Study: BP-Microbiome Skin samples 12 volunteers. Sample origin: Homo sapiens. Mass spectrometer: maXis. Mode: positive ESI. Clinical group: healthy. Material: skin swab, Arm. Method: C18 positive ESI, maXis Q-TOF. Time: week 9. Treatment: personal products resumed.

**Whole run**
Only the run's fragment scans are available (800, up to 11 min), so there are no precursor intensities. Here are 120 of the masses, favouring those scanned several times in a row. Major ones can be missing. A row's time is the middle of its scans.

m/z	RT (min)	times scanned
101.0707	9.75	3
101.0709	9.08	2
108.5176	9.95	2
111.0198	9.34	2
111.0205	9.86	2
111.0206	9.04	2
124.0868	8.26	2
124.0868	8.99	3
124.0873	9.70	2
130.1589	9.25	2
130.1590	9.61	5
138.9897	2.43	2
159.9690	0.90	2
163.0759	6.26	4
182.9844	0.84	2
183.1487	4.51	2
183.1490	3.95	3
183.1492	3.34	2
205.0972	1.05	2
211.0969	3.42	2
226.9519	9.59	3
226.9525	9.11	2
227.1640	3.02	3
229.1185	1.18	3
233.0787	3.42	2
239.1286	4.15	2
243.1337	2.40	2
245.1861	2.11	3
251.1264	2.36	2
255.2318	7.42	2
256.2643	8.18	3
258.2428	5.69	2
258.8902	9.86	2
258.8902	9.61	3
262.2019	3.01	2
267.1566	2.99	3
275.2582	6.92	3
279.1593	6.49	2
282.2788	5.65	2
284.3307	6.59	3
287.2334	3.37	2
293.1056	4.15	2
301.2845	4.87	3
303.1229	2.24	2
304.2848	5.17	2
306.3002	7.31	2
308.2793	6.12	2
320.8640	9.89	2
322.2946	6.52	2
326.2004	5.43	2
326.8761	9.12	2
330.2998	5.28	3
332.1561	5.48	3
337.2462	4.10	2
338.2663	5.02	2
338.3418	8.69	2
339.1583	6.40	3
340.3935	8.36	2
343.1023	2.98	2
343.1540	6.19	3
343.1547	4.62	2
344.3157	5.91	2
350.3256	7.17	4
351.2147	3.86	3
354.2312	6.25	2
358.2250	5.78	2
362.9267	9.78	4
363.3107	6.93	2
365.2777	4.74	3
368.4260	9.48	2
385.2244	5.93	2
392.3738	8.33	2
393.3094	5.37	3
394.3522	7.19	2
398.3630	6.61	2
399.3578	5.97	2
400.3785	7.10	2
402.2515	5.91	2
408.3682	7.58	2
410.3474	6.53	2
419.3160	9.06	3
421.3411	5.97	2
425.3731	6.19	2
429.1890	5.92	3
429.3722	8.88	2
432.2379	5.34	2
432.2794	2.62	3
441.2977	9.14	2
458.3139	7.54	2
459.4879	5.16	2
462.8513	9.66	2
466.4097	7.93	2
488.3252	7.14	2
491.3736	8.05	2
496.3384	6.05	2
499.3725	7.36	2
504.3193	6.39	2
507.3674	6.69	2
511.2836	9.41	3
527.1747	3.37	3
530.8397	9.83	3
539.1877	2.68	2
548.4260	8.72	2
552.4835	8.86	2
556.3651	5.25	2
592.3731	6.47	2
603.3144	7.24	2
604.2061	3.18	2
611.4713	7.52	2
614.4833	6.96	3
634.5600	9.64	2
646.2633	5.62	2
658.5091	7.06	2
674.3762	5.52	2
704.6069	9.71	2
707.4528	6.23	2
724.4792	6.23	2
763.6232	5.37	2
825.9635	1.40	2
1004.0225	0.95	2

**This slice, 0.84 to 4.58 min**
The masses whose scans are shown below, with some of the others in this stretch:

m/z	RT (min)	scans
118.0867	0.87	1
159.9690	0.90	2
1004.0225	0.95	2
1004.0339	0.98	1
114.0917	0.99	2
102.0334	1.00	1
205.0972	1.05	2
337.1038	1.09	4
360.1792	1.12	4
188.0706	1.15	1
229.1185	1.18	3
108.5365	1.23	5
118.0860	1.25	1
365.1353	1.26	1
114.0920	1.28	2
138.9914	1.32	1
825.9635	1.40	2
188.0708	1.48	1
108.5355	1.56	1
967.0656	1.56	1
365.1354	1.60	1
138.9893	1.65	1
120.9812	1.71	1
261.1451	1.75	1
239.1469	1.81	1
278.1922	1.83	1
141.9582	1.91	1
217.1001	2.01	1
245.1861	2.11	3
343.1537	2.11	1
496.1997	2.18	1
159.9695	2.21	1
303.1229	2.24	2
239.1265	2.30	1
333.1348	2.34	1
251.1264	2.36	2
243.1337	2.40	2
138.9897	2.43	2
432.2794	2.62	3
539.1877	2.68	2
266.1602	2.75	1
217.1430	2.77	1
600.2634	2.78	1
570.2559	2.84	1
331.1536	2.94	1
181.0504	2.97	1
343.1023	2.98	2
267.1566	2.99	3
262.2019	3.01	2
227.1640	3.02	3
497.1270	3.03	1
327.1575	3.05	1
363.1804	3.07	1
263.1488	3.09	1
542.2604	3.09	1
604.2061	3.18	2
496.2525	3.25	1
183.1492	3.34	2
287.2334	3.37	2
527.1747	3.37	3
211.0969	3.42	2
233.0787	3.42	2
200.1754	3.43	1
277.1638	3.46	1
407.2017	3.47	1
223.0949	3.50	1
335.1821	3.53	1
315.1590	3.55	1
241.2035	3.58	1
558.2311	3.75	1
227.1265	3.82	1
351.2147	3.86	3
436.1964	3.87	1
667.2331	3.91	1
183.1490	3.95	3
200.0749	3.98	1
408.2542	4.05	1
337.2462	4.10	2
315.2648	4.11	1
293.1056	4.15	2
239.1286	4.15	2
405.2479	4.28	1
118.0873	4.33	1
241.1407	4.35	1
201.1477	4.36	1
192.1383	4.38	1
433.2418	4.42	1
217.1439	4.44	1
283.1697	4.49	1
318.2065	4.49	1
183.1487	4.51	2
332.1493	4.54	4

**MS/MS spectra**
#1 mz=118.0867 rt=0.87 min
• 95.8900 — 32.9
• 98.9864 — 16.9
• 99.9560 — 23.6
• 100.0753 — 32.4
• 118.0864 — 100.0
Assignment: Ion formula probably C5H12NO2+.

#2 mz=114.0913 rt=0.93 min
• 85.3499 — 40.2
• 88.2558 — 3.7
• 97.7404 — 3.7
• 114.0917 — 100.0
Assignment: Composition C6H12NO+; not identified further. A better scan would help confirm this.

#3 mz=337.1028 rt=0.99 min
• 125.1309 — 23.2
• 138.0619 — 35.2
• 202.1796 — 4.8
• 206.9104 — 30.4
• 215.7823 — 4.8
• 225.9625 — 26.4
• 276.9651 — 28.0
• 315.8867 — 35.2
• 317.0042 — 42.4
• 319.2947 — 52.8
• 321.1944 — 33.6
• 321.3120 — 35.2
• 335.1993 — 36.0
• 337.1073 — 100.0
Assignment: Ion formula probably C18H18NaO5+. This ion alone may not settle the call. Much of the strong signal is not assigned to this ion.

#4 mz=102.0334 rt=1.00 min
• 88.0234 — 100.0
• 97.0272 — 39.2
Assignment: Ion formula probably C7H4N+. Possibly formed in the source. Much of the strong signal is not assigned to this ion.

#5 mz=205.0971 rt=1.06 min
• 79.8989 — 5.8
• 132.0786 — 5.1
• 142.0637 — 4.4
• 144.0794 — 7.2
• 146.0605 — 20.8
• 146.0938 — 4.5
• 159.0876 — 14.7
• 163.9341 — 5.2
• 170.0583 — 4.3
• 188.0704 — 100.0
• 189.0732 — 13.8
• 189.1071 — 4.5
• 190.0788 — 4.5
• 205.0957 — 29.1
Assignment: [M+H]+ of C11H12N2O2, probably Tryptophan, NC(Cc1c[nH]c2ccccc12)C(=O)O. A better scan would help confirm this.
Candidates for C11H12N2O2 [M+H]+, with the chance of each: Tryptophan, NC(Cc1c[nH]c2ccccc12)C(=O)O, p=0.87; none of these, p=0.13
Peak formulas, by exact mass: m/z 142.0637 C10H8N+ loss of CH5NO2; m/z 144.0794 C10H10N+ loss of CH3NO2; m/z 146.0605 C9H8NO+ loss of C2H5NO; m/z 188.0704 C11H10NO2+ loss of NH3; m/z 205.0957 C11H13N2O2+ precursor

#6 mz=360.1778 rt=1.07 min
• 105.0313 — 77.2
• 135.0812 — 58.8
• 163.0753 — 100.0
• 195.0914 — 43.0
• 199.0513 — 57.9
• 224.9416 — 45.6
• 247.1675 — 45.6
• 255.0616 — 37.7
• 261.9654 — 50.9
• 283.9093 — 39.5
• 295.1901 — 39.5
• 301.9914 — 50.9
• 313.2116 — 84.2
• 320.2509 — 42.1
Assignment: Ion formula probably C20H26NO5+. A better scan would help confirm this. Much of the strong signal is not assigned to this ion.

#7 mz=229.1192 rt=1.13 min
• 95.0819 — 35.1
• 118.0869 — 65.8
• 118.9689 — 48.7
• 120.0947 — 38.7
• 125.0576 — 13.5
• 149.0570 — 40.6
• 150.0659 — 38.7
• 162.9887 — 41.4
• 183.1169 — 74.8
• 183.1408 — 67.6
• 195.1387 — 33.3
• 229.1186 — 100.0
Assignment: Composition C10H17N2O4+; not identified further. A better scan would help confirm this.

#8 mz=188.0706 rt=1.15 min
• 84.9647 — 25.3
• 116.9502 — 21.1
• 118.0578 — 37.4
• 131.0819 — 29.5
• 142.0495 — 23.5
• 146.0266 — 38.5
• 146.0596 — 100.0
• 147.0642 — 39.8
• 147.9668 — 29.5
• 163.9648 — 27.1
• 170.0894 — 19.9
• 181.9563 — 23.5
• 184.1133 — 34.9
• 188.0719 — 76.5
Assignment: Ion formula probably C11H10NO2+. Much of the strong signal is not assigned to this ion.

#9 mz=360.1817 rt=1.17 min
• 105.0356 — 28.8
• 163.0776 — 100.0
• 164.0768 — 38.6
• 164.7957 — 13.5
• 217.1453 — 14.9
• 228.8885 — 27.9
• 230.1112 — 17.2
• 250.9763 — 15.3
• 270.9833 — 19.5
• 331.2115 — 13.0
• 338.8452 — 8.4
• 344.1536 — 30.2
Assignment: Ion formula probably C20H26NO5+. Much of the strong signal is not assigned to this ion.

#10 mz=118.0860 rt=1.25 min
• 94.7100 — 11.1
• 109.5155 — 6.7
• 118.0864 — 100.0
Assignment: Composition C5H12NO2+; not identified further. A better scan would help confirm this.

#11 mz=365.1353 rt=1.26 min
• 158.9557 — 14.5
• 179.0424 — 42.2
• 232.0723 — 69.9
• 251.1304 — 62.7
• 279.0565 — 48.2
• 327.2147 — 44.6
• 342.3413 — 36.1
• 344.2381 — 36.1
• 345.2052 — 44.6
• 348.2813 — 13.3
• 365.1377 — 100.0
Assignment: Ion formula probably C20H22NaO5+. This ion alone may not settle the call.

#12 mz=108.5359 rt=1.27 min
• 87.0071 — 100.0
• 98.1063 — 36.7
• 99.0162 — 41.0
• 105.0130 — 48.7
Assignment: Reads as inorganic or metal-containing ion. A better scan would help confirm this.

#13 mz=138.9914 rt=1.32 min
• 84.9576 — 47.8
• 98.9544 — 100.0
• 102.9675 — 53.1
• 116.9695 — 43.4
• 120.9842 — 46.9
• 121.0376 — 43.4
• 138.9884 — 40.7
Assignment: Reads as inorganic or metal-containing ion.

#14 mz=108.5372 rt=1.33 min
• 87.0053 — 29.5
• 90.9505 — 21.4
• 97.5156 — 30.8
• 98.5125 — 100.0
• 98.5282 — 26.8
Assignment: Reads as inorganic or metal-containing ion. A better scan would help confirm this.

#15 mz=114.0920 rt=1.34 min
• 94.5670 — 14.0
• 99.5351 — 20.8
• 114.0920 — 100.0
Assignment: Composition C6H12NO+; not identified further. A better scan would help confirm this.

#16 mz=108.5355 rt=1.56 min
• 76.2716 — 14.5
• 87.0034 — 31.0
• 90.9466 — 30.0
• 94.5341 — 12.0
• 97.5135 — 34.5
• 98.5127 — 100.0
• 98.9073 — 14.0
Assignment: Reads as inorganic or metal-containing ion. A better scan would help confirm this.

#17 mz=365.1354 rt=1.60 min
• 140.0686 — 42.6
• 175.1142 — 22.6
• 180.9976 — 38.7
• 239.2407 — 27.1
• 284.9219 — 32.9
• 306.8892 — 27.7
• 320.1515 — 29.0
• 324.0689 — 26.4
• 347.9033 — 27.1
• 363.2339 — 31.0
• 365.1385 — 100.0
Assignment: Ion formula probably C20H22NaO5+. This ion alone may not settle the call. Much of the strong signal is not assigned to this ion.

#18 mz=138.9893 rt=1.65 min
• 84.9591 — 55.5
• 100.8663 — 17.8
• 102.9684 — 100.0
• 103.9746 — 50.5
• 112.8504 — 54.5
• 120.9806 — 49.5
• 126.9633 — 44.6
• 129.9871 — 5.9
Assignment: Reads as inorganic or metal-containing ion. A better scan would help confirm this.

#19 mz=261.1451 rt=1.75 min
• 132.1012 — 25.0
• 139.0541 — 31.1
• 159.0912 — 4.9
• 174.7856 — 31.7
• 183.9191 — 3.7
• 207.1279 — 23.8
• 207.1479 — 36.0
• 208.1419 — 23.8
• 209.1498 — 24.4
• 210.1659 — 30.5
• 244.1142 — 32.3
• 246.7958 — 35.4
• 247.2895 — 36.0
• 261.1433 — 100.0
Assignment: Ion formula probably C11H21N2O5+. A better scan would help confirm this.

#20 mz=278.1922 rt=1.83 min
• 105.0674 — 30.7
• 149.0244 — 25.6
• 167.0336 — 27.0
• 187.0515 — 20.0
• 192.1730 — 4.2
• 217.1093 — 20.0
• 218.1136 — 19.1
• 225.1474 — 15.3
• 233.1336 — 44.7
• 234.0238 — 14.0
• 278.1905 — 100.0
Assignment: Ion formula probably C20H24N+. A better scan would help confirm this.

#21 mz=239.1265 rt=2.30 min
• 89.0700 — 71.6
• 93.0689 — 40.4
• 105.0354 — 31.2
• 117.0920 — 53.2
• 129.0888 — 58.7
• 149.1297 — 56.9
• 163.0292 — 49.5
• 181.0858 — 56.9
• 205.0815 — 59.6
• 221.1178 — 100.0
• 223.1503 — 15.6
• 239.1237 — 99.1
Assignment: Precursor loses C6H10O4 to 93.0689. Low-mass fragments fit 117.0920 C6H13O2+, 89.0700 C3H9N2O+.

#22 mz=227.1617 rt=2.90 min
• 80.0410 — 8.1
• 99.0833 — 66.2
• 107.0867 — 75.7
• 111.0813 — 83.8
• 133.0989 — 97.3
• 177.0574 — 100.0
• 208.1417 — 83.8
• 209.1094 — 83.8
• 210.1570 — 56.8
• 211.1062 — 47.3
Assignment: No annotation.

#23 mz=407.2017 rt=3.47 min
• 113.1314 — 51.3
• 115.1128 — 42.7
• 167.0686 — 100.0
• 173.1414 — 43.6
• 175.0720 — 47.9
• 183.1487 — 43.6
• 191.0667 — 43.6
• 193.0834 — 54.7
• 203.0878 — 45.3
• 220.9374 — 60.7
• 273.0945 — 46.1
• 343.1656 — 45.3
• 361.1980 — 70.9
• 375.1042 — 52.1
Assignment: Precursor loses CH2O2 to 361.1980. Low-mass fragments fit 115.1128 C7H15O+, 113.1314 C8H17+.

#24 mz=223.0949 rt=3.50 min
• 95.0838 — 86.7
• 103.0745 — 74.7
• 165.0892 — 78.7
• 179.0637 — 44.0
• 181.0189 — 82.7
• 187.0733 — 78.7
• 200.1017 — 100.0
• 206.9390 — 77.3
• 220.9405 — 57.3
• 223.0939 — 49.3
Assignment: Ion formula probably C10H16NaO4+. This ion alone may not settle the call.

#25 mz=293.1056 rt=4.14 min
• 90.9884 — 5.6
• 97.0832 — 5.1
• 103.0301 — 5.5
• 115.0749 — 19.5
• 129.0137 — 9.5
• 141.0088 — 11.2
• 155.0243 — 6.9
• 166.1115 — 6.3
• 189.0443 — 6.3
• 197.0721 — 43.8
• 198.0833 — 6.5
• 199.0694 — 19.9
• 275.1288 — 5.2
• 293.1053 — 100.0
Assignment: [M+H]+ of C15H17ClN2O2, probably Climbazole, CC(C)(C)C(=O)C(Oc1ccc(Cl)cc1)n1ccnc1.
Candidates for C15H17ClN2O2 [M+H]+, with the chance of each: Climbazole, CC(C)(C)C(=O)C(Oc1ccc(Cl)cc1)n1ccnc1, p=0.74; none of these, p=0.26
Peak formulas, by exact mass: m/z 115.0749 C6H11O2+ loss of C9H7ClN2; m/z 141.0088 C7H6ClO+ loss of C8H12N2O; m/z 293.1053 C15H18ClN2O2+ precursor

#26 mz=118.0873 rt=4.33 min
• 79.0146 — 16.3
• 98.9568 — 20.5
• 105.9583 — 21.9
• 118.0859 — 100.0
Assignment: Composition C5H12NO2+; not identified further. A better scan would help confirm this.

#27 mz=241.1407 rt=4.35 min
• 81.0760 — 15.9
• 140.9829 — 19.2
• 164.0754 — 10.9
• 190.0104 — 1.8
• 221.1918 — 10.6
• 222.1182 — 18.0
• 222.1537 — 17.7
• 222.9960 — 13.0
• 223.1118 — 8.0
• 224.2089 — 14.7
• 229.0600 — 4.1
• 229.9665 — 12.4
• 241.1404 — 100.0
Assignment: Ion formula probably C11H22NaO4+. This ion alone may not settle the call. Much of the strong signal is not assigned to this ion.

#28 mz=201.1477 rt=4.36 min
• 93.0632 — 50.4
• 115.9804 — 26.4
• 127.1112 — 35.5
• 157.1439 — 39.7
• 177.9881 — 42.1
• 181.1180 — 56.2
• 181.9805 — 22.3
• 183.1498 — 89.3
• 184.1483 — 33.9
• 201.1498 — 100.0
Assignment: Composition C11H21O3+; not identified further. A better scan would help confirm this. Much of the strong signal is not assigned to this ion.

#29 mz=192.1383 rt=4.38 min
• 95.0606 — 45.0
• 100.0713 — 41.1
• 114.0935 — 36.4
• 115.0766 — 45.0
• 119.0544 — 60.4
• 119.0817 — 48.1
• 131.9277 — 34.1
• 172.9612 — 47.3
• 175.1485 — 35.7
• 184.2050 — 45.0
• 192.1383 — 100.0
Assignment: Composition C12H18NO+; not identified further. A better scan would help confirm this. Much of the strong signal is not assigned to this ion.

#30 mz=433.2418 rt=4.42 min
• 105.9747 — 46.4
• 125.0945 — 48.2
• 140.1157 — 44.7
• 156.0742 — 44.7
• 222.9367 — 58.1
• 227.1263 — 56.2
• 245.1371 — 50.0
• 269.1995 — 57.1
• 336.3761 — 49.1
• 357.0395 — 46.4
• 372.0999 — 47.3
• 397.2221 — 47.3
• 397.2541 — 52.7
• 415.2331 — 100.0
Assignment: Precursor loses H2O to 415.2331, 2 H2O to 397.2221.

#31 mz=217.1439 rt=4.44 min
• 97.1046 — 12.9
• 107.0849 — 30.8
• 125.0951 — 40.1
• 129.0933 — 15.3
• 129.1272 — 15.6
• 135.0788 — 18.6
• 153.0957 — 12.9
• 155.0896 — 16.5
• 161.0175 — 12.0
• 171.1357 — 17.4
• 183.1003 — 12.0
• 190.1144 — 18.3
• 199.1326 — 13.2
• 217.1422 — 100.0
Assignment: Ion formula probably C11H21O4+.
Candidates for C11H20O4 [M+H]+, with the chance of each: azelaic acid monoethyl ester, CCOC(=O)CCCCCCCC(=O)O, p=0.30; none of these, p=0.70
Peak formulas, by exact mass: m/z 107.0849 C8H11+; m/z 125.0951 C8H13O+ loss of C3H8O3; m/z 129.1272 C8H17O+ loss of C3H4O3; m/z 135.0788 C9H11O+; m/z 183.1003 C10H15O3+; m/z 199.1326 C11H19O3+ loss of H2O; m/z 217.1422 C11H21O4+ precursor

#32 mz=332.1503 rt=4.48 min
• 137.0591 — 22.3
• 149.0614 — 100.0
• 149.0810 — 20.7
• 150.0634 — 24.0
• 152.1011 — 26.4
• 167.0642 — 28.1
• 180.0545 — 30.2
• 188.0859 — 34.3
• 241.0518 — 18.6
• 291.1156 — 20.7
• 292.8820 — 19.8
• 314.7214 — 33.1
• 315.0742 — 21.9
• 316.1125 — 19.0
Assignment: Ion formula probably C18H22NO5+. A better scan would help confirm this. Much of the strong signal is not assigned to this ion.

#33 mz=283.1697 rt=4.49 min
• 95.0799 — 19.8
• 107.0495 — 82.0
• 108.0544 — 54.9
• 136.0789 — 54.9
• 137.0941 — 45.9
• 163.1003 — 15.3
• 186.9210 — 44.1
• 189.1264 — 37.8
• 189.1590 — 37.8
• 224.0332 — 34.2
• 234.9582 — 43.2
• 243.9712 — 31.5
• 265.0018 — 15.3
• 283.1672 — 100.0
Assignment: Ion formula probably C19H23O2+. A better scan would help confirm this. Much of the strong signal is not assigned to this ion.

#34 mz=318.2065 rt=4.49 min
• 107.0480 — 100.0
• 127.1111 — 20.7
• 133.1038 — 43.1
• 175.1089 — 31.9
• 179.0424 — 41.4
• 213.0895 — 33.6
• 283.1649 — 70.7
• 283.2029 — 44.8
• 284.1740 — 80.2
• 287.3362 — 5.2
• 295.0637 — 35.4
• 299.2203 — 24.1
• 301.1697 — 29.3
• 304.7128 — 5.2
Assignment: Ion formula probably C19H28NO3+. Much of the strong signal is not assigned to this ion.

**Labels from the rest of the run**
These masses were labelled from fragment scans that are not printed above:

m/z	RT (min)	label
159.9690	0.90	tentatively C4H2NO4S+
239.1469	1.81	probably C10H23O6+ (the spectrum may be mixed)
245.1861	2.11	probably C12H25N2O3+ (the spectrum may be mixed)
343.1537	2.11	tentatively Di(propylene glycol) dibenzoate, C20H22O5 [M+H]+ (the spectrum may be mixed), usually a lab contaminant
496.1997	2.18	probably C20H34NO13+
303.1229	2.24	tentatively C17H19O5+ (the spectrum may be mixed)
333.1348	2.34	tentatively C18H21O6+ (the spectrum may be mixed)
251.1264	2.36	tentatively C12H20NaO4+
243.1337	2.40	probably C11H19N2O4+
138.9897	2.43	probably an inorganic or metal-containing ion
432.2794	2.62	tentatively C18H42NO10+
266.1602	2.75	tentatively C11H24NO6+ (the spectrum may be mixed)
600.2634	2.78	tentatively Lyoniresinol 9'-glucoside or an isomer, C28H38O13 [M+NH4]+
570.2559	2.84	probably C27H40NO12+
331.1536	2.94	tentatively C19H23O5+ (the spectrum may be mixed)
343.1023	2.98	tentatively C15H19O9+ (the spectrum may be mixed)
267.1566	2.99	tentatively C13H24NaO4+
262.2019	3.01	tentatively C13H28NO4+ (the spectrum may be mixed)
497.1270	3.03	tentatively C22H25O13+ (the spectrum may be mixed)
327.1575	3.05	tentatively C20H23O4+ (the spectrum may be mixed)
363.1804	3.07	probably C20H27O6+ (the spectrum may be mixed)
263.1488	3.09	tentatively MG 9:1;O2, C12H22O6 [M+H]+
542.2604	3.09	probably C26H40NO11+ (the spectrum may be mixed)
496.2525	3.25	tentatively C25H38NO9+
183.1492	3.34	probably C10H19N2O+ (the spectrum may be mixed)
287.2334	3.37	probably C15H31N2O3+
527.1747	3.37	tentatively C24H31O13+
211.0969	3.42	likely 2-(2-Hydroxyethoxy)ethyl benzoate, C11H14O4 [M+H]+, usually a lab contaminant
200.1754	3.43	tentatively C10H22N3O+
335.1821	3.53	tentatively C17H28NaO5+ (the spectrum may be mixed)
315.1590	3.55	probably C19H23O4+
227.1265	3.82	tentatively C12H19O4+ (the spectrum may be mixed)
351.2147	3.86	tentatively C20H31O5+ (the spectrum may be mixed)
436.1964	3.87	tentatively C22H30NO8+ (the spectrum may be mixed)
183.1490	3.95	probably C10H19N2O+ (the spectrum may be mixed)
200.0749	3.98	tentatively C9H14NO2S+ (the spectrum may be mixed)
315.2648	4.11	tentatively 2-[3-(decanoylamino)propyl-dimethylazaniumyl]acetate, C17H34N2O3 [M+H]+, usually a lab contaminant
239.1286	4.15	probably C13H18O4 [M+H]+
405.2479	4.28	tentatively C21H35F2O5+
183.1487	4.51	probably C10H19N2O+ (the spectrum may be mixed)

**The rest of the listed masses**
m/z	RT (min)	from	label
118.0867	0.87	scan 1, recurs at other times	tentatively C5H12NO2+ (perhaps background, or a peak's tail)
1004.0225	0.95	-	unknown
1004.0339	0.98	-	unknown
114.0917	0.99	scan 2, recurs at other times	probably C6H12NO+ (perhaps background, or a peak's tail)
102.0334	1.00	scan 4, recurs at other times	tentatively C7H4N+ (the spectrum may be mixed) (perhaps background, or a peak's tail)
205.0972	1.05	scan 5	likely Tryptophan, C11H12N2O2 [M+H]+
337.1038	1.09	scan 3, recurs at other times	tentatively C18H18NaO5+ (the spectrum may be mixed) (perhaps background, or a peak's tail)
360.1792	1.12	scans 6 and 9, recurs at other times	tentatively C20H26NO5+ (the spectrum may be mixed) (perhaps background, or a peak's tail)
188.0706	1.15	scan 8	tentatively C11H10NO2+ (the spectrum may be mixed)
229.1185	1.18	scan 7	probably C10H17N2O4+
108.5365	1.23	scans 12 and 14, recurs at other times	probably an inorganic or metal-containing ion (perhaps background, or a peak's tail)
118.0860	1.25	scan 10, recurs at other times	probably C5H12NO2+ (perhaps background, or a peak's tail)
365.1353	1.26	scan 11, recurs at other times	tentatively C20H22NaO5+ (perhaps background, or a peak's tail)
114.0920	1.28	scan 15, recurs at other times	probably C6H12NO+ (perhaps background, or a peak's tail)
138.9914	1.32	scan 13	probably an inorganic or metal-containing ion
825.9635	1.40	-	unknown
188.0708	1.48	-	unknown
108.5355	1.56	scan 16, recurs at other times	probably an inorganic or metal-containing ion (perhaps background, or a peak's tail)
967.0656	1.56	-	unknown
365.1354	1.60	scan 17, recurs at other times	tentatively C20H22NaO5+ (the spectrum may be mixed) (perhaps background, or a peak's tail)
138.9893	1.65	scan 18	probably an inorganic or metal-containing ion
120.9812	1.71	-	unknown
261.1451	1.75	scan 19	tentatively C11H21N2O5+
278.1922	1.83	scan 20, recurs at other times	tentatively C20H24N+ (perhaps background, or a peak's tail)
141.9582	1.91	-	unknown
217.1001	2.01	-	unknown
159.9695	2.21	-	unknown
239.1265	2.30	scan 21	unknown
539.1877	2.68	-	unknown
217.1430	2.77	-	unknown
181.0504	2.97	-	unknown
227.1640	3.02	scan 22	unknown
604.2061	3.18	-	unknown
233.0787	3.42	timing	probably [M+Na]+ of the molecule that gives 211.0969 (likely 2-(2-Hydroxyethoxy)ethyl benzoate), usually a lab contaminant
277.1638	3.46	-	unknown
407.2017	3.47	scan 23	unknown
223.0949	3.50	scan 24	tentatively C10H16NaO4+
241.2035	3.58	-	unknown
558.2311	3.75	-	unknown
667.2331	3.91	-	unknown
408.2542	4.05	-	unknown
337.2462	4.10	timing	probably [M+Na]+ of the molecule that gives 315.2648 (C17H34N2O3), usually a lab contaminant
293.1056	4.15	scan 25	likely Climbazole, C15H17ClN2O2 [M+H]+
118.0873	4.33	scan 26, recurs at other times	probably C5H12NO2+ (perhaps background, or a peak's tail)
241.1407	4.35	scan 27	tentatively C11H22NaO4+ (the spectrum may be mixed)
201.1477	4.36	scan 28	probably C11H21O3+ (the spectrum may be mixed)
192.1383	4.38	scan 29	probably C12H18NO+ (the spectrum may be mixed)
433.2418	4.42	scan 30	unknown
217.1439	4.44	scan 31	tentatively C11H21O4+
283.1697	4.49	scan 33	tentatively C19H23O2+ (the spectrum may be mixed)
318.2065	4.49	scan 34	tentatively C19H28NO3+ (the spectrum may be mixed)
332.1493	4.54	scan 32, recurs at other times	tentatively C18H22NO5+ (the spectrum may be mixed) (perhaps background, or a peak's tail)

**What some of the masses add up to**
- At 3.42 min, 2 masses probably come from one molecule, likely 2-(2-Hydroxyethoxy)ethyl benzoate (C11H14O4), usually a lab contaminant: 211.0969 [M+H]+ and 233.0787 [M+Na]+.
- At 4.11 min, 2 masses probably come from one molecule, tentatively 2-[3-(decanoylamino)propyl-dimethylazaniumyl]acetate (C17H34N2O3), usually a lab contaminant: 315.2648 [M+H]+ and 337.2462 [M+Na]+.